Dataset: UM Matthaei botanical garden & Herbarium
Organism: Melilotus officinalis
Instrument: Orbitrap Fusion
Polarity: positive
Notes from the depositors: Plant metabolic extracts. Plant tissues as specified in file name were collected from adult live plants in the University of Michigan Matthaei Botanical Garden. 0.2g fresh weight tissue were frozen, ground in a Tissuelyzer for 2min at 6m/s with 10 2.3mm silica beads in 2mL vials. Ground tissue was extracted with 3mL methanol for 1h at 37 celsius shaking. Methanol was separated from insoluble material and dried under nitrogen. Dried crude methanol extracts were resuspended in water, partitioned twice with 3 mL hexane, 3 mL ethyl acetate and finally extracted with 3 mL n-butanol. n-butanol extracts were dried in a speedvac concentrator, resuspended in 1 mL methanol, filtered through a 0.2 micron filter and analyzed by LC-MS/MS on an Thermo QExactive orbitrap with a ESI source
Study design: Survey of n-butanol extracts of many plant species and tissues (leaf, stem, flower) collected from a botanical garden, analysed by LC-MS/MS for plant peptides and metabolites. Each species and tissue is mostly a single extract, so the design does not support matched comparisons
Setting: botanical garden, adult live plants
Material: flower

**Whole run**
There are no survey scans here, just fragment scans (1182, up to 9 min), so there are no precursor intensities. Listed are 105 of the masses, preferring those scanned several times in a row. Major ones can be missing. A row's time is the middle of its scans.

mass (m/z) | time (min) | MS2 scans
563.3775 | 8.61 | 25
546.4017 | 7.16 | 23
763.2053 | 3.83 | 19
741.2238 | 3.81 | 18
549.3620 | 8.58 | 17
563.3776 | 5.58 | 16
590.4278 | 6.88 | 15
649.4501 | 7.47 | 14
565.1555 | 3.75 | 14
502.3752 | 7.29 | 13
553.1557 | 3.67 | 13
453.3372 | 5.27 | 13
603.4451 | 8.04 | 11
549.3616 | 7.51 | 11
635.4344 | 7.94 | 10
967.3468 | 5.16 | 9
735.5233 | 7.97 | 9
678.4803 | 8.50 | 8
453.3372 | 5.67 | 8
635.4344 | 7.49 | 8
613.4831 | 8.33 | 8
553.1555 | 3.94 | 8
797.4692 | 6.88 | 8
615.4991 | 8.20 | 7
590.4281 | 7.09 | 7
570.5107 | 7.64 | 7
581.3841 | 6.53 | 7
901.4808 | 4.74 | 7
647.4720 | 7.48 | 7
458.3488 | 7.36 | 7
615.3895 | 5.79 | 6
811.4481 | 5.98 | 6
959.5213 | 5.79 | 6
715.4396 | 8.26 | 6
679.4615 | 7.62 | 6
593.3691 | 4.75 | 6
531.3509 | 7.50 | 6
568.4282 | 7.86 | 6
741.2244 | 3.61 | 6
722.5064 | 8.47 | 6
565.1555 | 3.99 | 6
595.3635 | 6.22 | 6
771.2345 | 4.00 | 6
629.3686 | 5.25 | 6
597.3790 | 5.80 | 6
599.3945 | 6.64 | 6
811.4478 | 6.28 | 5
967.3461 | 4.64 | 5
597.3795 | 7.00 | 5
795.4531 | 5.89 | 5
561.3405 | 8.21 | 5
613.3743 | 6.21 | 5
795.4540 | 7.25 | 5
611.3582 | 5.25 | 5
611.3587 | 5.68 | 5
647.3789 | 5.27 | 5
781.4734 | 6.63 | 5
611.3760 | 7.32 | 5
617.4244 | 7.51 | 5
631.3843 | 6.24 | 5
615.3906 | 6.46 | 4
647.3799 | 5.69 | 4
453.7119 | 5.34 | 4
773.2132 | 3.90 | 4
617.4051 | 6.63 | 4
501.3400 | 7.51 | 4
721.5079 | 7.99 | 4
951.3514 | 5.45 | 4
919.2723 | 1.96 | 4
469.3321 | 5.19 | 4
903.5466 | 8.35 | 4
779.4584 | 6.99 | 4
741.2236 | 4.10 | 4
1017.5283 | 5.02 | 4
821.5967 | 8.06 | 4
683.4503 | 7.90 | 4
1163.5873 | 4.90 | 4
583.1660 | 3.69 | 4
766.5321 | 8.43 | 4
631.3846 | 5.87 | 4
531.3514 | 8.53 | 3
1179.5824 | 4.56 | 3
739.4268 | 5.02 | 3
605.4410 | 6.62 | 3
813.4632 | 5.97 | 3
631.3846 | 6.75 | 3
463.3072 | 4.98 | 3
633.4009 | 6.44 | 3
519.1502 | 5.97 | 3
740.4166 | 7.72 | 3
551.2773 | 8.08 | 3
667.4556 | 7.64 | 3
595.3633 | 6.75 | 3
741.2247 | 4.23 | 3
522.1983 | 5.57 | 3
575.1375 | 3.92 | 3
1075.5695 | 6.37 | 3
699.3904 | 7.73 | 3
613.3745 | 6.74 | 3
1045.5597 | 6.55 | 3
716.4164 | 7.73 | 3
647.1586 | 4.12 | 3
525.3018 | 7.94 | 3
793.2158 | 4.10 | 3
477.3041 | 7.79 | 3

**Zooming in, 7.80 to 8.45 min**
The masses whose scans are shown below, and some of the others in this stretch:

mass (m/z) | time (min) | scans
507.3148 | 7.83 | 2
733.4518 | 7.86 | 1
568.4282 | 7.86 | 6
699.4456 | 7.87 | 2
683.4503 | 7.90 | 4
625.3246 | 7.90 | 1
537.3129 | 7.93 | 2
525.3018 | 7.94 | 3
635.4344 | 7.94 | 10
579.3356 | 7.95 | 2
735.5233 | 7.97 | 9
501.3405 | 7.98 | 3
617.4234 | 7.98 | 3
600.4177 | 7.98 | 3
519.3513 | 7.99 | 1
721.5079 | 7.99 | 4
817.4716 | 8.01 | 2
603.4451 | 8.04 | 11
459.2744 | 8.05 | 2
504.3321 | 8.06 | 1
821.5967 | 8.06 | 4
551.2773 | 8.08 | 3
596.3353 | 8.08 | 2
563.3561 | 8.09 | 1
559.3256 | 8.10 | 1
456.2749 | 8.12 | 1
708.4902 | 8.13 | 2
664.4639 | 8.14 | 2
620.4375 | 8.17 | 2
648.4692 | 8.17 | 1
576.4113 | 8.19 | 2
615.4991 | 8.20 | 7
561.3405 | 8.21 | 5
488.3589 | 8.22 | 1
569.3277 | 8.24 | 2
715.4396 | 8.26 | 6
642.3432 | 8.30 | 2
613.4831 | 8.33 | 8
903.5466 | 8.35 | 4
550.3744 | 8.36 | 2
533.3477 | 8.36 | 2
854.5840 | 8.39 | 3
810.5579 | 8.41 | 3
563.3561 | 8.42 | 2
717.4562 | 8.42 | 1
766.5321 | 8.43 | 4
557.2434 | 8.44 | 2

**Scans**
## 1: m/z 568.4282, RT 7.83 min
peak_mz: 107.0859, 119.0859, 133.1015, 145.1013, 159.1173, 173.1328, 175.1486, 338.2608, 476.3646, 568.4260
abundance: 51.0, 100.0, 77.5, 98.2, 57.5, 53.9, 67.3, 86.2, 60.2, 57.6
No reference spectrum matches. Candidate ion formulas, none certain: C36H59NO2P+, score 0.13. By mass alone: 173.1328 C13H17+, 159.1173 C12H15+, 145.1013 C11H13+, 133.1015 C10H13+, 119.0859 C9H11+, 107.0859 C8H11+.

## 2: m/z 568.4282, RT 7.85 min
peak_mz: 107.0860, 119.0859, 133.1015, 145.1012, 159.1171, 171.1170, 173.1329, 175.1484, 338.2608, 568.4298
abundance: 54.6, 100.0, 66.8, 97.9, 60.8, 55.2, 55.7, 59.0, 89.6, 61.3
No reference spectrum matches. Candidate ion formulas, none certain: C36H59NO2P+, score 0.13. By mass alone: 173.1329 C13H17+, 171.1170 C13H15+, 159.1171 C12H15+, 145.1012 C11H13+, 133.1015 C10H13+, 119.0859 C9H11+, 107.0860 C8H11+.

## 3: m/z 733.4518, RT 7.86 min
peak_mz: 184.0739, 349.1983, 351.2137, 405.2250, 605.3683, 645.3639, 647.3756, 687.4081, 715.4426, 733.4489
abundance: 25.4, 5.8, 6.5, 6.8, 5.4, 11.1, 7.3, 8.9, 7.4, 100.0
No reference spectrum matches. Candidate ion formulas, none certain: C39H66NaO11+, score 0.11. Mass differences fit H2O to 715.4426, C2H6O to 687.4081.

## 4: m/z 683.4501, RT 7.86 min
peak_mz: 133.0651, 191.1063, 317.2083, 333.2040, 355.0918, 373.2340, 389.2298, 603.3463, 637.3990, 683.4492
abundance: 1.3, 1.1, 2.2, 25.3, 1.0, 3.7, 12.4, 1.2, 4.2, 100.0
Likely formula C39H64O8 ([M+Na]+, ion C39H64NaO8+). Likely class: Fatty Acyls.
Peak assignments: 133.0651 C9H9O+ | 191.1063 C12H15O2+ | 317.2083 C18H30NaO3+ | 333.2040 C18H30NaO4+ | 373.2340 C21H34NaO4+ | 389.2298 C21H34NaO5+ | 683.4492 C39H64NaO8+ (precursor)

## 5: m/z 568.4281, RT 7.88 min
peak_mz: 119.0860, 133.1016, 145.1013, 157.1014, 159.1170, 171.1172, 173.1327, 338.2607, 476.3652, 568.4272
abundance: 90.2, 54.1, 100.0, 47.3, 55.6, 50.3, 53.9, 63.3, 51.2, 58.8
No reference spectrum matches. Candidate ion formulas, none certain: C36H59NO2P+, score 0.14. By mass alone: 173.1327 C13H17+, 171.1172 C13H15+, 159.1170 C12H15+, 157.1014 C12H13+, 145.1013 C11H13+, 133.1016 C10H13+, 119.0860 C9H11+.

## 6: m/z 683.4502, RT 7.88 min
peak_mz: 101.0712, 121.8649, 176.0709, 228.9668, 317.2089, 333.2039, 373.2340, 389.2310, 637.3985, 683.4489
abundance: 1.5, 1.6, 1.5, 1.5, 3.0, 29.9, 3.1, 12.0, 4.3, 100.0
Likely formula C39H64O8 ([M+Na]+, ion C39H64NaO8+). Likely class: Fatty Acyls.
Peak assignments: 317.2089 C18H30NaO3+ | 333.2039 C18H30NaO4+ | 373.2340 C21H34NaO4+ | 683.4489 C39H64NaO8+ (precursor)

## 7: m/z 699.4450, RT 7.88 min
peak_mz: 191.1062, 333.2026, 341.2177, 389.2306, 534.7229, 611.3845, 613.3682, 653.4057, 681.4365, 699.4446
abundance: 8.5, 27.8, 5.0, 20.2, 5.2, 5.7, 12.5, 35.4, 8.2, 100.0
Best ion formula, uncertain: C39H64NaO9+. A better scan would help confirm this.
Peak assignments: 191.1062 C12H15O2+ | 333.2026 C18H30NaO4+ | 341.2177 C15H33O8+ | 389.2306 C21H34NaO5+ | 653.4057 C37H58NaO8+ | 681.4365 C39H62NaO8+ | 699.4446 C39H64NaO9+ (precursor)

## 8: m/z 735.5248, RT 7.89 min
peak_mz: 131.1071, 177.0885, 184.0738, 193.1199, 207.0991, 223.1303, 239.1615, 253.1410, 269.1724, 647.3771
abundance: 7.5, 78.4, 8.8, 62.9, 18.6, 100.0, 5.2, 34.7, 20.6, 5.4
Best ion formula, uncertain: C37H76NaO12+. This ion alone may not settle the call.
Peak assignments: 131.1071 C7H15O2+ | 239.1615 C12H24NaO3+ | 269.1724 C13H26NaO4+

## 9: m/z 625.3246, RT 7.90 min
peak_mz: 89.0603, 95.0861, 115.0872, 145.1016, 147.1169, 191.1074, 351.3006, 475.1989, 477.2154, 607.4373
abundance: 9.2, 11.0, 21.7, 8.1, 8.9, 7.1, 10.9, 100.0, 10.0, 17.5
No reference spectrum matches. No confident formula. By mass alone: 147.1169 C11H15+, 145.1016 C11H13+, 115.0872 C5H11N2O+, 95.0861 C7H11+, 89.0603 C4H9O2+.

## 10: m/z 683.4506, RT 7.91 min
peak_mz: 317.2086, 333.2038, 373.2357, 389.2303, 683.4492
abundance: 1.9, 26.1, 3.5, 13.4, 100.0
Likely formula C39H64O8 ([M+Na]+, ion C39H64NaO8+).
Peak assignments: 317.2086 C18H30NaO3+ | 333.2038 C18H30NaO4+ | 373.2357 C21H34NaO4+ | 389.2303 C21H34NaO5+ | 683.4492 C39H64NaO8+ (precursor)

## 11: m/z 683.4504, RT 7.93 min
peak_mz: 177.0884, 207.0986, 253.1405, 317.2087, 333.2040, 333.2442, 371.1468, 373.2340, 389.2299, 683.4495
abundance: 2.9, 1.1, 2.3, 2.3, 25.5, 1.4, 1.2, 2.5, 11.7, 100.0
Likely formula C39H64O8 ([M+Na]+, ion C39H64NaO8+). Likely class: Fatty Acyls.
Peak assignments: 177.0884 C9H14NaO2+ | 207.0986 C10H16NaO3+ | 253.1405 C12H22NaO4+ | 317.2087 C18H30NaO3+ | 333.2040 C18H30NaO4+ | 333.2442 C21H33O3+ | 371.1468 C19H24NaO6+ | 373.2340 C21H34NaO4+ | 389.2299 C21H34NaO5+ | 683.4495 C39H64NaO8+ (precursor)

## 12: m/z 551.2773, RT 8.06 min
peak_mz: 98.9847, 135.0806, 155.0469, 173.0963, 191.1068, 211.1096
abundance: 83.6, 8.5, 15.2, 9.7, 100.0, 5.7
Likely formula C29H43O8P ([M+H]+, ion C29H44O8P+).
Structure candidates for C29H43O8P [M+H]+, most likely first: CCCCOP(=O)(OCCCC)OCC(O)COc1ccc(C(C)(C)c2ccc(OCC3CO3)cc2)cc1 (in silico), p=0.20 | none of these, p=0.80
Peak assignments: 98.9847 H4O4P+ | 135.0806 C9H11O+ | 155.0469 C4H12O4P+ | 173.0963 C12H13O+ | 191.1068 C12H15O2+ | 211.1096 C8H20O4P+

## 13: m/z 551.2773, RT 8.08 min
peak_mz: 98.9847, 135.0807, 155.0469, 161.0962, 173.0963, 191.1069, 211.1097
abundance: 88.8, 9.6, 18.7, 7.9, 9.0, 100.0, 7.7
Likely formula C29H43O8P ([M+H]+, ion C29H44O8P+).
Structure candidates for C29H43O8P [M+H]+, most likely first: CCCCOP(=O)(OCCCC)OCC(O)COc1ccc(C(C)(C)c2ccc(OCC3CO3)cc2)cc1 (in silico), p=0.20 | none of these, p=0.80
Peak assignments: 98.9847 H4O4P+ | 135.0807 C9H11O+ | 155.0469 C4H12O4P+ | 161.0962 C11H13O+ | 173.0963 C12H13O+ | 191.1069 C12H15O2+ | 211.1097 C8H20O4P+

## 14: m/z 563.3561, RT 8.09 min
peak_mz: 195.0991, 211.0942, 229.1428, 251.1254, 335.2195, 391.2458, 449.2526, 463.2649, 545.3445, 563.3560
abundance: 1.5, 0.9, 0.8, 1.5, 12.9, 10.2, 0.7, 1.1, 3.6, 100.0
Likely formula C30H52O8 ([M+Na]+, ion C30H52NaO8+).
Peak assignments: 195.0991 C9H16NaO3+ | 211.0942 C9H16NaO4+ | 229.1428 C12H21O4+ | 251.1254 C12H20NaO4+ | 335.2195 C18H32NaO4+ | 391.2458 C21H36NaO5+ | 449.2526 C23H38NaO7+ | 463.2649 C24H40NaO7+ | 545.3445 C30H50NaO7+ | 563.3560 C30H52NaO8+ (precursor)

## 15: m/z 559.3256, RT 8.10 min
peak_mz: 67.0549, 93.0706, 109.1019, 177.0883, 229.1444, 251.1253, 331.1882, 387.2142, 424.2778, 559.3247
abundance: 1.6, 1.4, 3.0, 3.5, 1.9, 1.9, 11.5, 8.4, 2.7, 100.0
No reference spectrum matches. Candidate ion formulas, none certain: C30H48NaO8+, score 0.09. By mass alone: 109.1019 C8H13+, 93.0706 C7H9+, 67.0549 C5H7+.

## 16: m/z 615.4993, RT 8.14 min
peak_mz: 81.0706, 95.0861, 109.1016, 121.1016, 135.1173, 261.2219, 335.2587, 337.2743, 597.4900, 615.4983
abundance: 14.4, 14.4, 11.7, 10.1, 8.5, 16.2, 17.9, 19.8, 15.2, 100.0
The ion is C39H67O5+. Likely class: Glycerolipids.
Peak assignments: 81.0706 C6H9+ | 95.0861 C7H11+ | 109.1016 C8H13+ | 121.1016 C9H13+ | 135.1173 C10H15+ | 261.2219 C18H29O+ | 335.2587 C21H35O3+ | 337.2743 C21H37O3+ | 597.4900 C39H65O4+ | 615.4983 C39H67O5+ (precursor)

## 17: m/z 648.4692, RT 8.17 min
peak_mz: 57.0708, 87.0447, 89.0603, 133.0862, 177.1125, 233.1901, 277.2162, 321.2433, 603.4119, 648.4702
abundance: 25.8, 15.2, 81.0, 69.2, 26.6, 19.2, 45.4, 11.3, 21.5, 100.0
Likely formula C34H62O10 ([M+NH4]+, ion C34H66NO10+). Likely class: Benzene and substituted derivatives.
Structure candidates for C34H62O10 [M+NH4]+, most likely first: CCOCCOCCOCCOCCOCCOCCOCCOCCOCCOc1ccc(C(C)(C)CC(C)(C)C)cc1 (in silico), p=0.19 | none of these, p=0.81
Peak assignments: 57.0708 C4H9+ | 87.0447 C4H7O2+ | 233.1901 C16H25O+ | 277.2162 C18H29O2+ | 321.2433 C20H33O3+ | 603.4119 C32H59O10+ | 648.4702 C34H66NO10+ (precursor)

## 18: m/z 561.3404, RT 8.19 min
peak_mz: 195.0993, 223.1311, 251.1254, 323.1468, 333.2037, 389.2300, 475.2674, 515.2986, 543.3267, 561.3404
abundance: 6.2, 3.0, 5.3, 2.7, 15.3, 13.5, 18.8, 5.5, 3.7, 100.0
Likely formula C30H50O8 ([M+Na]+, ion C30H50NaO8+).
Peak assignments: 195.0993 C9H16NaO3+ | 223.1311 C11H20NaO3+ | 251.1254 C12H20NaO4+ | 323.1468 C15H24NaO6+ | 333.2037 C18H30NaO4+ | 389.2300 C21H34NaO5+ | 515.2986 C28H44NaO7+ | 561.3404 C30H50NaO8+ (precursor)

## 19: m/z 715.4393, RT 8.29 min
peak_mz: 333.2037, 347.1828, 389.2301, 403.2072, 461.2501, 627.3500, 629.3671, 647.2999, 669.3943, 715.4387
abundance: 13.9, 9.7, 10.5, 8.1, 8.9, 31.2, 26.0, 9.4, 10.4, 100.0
Likely formula C39H64O10 ([M+Na]+, ion C39H64NaO10+).
Peak assignments: 333.2037 C18H30NaO4+ | 347.1828 C18H28NaO5+ | 389.2301 C21H34NaO5+ | 461.2501 C24H38NaO7+ | 627.3500 C34H52NaO9+ | 715.4387 C39H64NaO10+ (precursor)

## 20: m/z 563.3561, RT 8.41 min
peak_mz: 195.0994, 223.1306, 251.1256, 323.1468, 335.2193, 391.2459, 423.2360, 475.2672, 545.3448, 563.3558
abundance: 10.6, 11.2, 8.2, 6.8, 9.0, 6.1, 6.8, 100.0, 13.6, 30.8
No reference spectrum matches. Candidate ion formulas, none certain: C30H52NaO8+, score 0.78. If right, neutral C30H52O8, [M+Na]+. Assuming C30H52NaO8+: peaks explained: 545.3448 C30H50NaO7+, 475.2672 C25H40NaO7+, 391.2459 C21H36NaO5+, 335.2193 C18H32NaO4+, 323.1468 C15H24NaO6+, 251.1256 C12H20NaO4+, 223.1306 C11H20NaO3+, 195.0994 C9H16NaO3+. Mass differences fit H2O to 545.3448.

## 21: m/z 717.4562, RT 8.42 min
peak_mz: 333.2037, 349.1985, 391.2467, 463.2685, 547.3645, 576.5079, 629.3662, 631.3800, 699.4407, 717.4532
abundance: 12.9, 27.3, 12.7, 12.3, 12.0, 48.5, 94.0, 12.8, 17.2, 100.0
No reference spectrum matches. No confident formula.

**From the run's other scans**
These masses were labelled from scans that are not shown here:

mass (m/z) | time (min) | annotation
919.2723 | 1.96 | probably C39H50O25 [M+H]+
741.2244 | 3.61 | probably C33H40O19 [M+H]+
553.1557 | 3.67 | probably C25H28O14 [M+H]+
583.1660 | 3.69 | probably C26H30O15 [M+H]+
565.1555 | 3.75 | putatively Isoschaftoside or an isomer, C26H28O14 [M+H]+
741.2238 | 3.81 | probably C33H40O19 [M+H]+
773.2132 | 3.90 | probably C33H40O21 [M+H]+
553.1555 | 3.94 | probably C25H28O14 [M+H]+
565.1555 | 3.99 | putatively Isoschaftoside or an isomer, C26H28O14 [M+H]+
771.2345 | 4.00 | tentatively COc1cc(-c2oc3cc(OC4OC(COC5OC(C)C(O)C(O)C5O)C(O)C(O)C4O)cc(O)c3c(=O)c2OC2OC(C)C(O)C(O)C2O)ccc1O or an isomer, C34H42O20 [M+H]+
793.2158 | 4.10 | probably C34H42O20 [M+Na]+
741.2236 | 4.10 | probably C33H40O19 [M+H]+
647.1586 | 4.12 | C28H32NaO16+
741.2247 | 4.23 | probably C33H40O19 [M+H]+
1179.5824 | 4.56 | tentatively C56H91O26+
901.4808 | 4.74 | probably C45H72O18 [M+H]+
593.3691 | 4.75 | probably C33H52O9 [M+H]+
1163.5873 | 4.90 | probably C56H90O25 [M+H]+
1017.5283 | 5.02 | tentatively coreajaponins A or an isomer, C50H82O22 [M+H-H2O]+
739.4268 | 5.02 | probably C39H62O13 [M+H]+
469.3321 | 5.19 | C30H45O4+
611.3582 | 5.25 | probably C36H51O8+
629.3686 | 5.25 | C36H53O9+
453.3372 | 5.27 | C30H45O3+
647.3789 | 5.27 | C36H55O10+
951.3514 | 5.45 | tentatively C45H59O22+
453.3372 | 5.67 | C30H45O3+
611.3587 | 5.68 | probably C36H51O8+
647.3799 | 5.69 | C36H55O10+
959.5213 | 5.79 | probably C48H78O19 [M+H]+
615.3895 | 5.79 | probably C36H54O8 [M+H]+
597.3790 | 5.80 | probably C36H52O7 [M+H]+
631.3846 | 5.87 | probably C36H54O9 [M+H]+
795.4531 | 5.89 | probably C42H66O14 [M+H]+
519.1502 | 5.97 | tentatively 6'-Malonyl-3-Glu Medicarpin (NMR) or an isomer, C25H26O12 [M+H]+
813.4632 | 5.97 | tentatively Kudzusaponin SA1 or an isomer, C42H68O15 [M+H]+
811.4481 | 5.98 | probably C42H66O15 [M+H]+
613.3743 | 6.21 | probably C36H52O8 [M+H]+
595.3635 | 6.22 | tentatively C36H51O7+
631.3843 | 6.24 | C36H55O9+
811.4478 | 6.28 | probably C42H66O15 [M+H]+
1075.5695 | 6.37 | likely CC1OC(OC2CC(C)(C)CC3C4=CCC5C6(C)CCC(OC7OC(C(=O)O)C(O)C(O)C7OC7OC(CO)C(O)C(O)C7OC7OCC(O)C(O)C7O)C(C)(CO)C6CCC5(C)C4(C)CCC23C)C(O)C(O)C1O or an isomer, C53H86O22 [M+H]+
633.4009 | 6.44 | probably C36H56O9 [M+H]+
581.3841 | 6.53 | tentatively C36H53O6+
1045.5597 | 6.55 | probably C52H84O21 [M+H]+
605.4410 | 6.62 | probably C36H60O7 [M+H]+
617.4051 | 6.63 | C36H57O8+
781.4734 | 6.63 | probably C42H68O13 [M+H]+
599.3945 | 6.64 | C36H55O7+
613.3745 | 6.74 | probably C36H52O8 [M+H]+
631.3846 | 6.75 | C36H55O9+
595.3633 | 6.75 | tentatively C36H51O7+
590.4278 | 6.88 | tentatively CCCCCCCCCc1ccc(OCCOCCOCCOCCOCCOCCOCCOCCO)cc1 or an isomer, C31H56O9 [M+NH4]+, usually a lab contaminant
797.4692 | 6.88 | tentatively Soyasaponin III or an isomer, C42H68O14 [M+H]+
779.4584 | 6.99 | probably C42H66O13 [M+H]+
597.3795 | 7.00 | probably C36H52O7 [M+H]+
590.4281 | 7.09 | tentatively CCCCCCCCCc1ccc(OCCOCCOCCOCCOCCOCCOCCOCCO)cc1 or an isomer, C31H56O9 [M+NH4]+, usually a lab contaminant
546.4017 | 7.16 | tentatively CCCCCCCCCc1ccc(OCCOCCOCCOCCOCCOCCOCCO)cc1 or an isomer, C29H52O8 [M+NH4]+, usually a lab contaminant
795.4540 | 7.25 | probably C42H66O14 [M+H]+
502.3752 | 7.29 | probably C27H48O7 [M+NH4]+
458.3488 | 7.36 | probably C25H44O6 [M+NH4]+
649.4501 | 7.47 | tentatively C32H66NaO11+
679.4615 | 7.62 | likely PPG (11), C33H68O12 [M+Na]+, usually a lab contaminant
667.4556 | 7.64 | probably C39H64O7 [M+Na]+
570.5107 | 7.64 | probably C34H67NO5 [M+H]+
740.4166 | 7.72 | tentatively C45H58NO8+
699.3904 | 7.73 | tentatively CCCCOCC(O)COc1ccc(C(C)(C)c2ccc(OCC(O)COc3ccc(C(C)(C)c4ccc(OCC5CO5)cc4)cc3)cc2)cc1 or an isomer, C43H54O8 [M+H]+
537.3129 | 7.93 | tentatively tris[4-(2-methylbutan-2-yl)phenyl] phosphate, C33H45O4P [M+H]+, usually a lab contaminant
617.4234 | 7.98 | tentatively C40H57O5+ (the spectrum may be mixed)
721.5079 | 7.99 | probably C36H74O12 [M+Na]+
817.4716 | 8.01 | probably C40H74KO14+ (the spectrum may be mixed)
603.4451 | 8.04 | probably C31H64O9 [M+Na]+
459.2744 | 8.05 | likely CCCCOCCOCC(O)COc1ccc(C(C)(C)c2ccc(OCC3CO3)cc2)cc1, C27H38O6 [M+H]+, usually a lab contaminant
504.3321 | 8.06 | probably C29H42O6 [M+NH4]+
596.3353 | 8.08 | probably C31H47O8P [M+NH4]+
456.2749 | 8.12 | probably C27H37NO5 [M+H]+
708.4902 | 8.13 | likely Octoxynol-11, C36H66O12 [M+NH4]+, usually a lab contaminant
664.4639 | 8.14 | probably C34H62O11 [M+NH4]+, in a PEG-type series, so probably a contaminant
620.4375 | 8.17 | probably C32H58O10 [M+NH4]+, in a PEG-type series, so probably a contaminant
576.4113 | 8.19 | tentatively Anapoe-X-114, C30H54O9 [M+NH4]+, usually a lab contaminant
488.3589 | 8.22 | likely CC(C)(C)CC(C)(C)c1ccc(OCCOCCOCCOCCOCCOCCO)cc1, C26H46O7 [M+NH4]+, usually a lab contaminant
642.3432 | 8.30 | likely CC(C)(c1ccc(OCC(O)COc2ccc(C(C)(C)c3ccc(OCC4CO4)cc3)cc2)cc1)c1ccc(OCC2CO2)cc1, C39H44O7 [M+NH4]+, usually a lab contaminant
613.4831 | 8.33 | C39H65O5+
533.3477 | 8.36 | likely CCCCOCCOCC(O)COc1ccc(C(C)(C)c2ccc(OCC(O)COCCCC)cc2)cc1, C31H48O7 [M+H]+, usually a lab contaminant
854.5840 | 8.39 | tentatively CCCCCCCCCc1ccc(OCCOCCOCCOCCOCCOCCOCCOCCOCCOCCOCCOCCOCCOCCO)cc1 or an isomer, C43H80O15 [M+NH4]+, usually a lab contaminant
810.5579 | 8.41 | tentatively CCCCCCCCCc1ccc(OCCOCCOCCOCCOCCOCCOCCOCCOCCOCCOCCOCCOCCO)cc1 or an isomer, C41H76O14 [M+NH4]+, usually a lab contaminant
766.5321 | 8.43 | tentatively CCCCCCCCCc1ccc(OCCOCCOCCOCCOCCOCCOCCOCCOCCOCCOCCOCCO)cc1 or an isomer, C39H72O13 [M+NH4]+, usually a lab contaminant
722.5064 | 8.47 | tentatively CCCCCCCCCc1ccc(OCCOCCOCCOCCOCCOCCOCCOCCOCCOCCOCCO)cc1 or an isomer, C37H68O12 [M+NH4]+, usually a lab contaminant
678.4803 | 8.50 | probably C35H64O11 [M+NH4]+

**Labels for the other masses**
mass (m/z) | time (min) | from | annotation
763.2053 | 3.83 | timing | probably [M+Na]+ of the molecule that gives 741.2238 (C33H40O19)
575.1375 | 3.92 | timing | probably [M+Na]+ of the molecule that gives 553.1555 (C25H28O14)
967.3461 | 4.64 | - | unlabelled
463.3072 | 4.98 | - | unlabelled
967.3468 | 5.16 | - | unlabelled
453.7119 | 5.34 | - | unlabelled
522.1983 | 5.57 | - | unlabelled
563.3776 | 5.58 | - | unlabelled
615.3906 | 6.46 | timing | probably [M+H-H2O]+ of the molecule that gives 633.4009 (C36H56O9)
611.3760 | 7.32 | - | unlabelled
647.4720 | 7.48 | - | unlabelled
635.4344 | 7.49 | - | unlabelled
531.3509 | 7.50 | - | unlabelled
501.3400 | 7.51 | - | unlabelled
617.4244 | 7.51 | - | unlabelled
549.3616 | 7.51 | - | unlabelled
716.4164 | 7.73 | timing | probably [M+NH4]+ of the molecule that gives 699.3904 (C43H54O8)
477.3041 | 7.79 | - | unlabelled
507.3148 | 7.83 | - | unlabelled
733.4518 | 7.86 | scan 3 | unlabelled
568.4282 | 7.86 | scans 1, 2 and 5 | unlabelled
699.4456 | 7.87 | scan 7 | tentatively C39H64NaO9+
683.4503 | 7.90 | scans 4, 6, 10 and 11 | probably C39H64O8 [M+Na]+
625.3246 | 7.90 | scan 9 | unlabelled
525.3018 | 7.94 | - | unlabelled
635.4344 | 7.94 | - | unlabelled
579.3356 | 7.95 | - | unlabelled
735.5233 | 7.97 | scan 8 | tentatively C37H76NaO12+
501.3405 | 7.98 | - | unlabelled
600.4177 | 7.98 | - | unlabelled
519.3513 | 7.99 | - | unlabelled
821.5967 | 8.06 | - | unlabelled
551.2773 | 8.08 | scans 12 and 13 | probably C29H43O8P [M+H]+
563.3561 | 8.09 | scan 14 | probably C30H52O8 [M+Na]+
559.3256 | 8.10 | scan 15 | unlabelled
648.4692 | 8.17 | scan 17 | probably C34H62O10 [M+NH4]+
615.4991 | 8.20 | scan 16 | C39H67O5+
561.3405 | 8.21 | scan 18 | probably C30H50O8 [M+Na]+
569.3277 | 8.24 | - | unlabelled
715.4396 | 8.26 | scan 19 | probably C39H64O10 [M+Na]+
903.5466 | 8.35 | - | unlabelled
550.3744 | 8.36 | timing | probably [M+NH4]+ of the molecule that gives 533.3477 (C31H48O7), usually a lab contaminant
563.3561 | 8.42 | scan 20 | unlabelled
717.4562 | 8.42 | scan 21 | unlabelled
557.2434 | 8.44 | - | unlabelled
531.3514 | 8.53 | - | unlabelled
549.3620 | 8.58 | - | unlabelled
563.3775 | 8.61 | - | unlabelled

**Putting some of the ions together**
- At 3.81 min, 2 masses probably come from one molecule, C33H40O19: 741.2238 [M+H]+ and 763.2053 [M+Na]+.
- At 3.94 min, 2 masses probably come from one molecule, C25H28O14: 553.1555 [M+H]+ and 575.1375 [M+Na]+.
- At 6.44 min, 2 masses probably come from one molecule, C36H56O9: 633.4009 [M+H]+ and 615.3906 [M+H-H2O]+.
- At 7.73 min, 2 masses probably come from one molecule, tentatively CCCCOCC(O)COc1ccc(C(C)(C)c2ccc(OCC(O)COc3ccc(C(C)(C)c4ccc(OCC5CO5)cc4)cc3)cc2)cc1 or an isomer (C43H54O8): 699.3904 [M+H]+ and 716.4164 [M+NH4]+.
- At 8.36 min, 2 masses probably come from one molecule, likely CCCCOCCOCC(O)COc1ccc(C(C)(C)c2ccc(OCC(O)COCCCC)cc2)cc1 (C31H48O7), usually a lab contaminant: 533.3477 [M+H]+ and 550.3744 [M+NH4]+.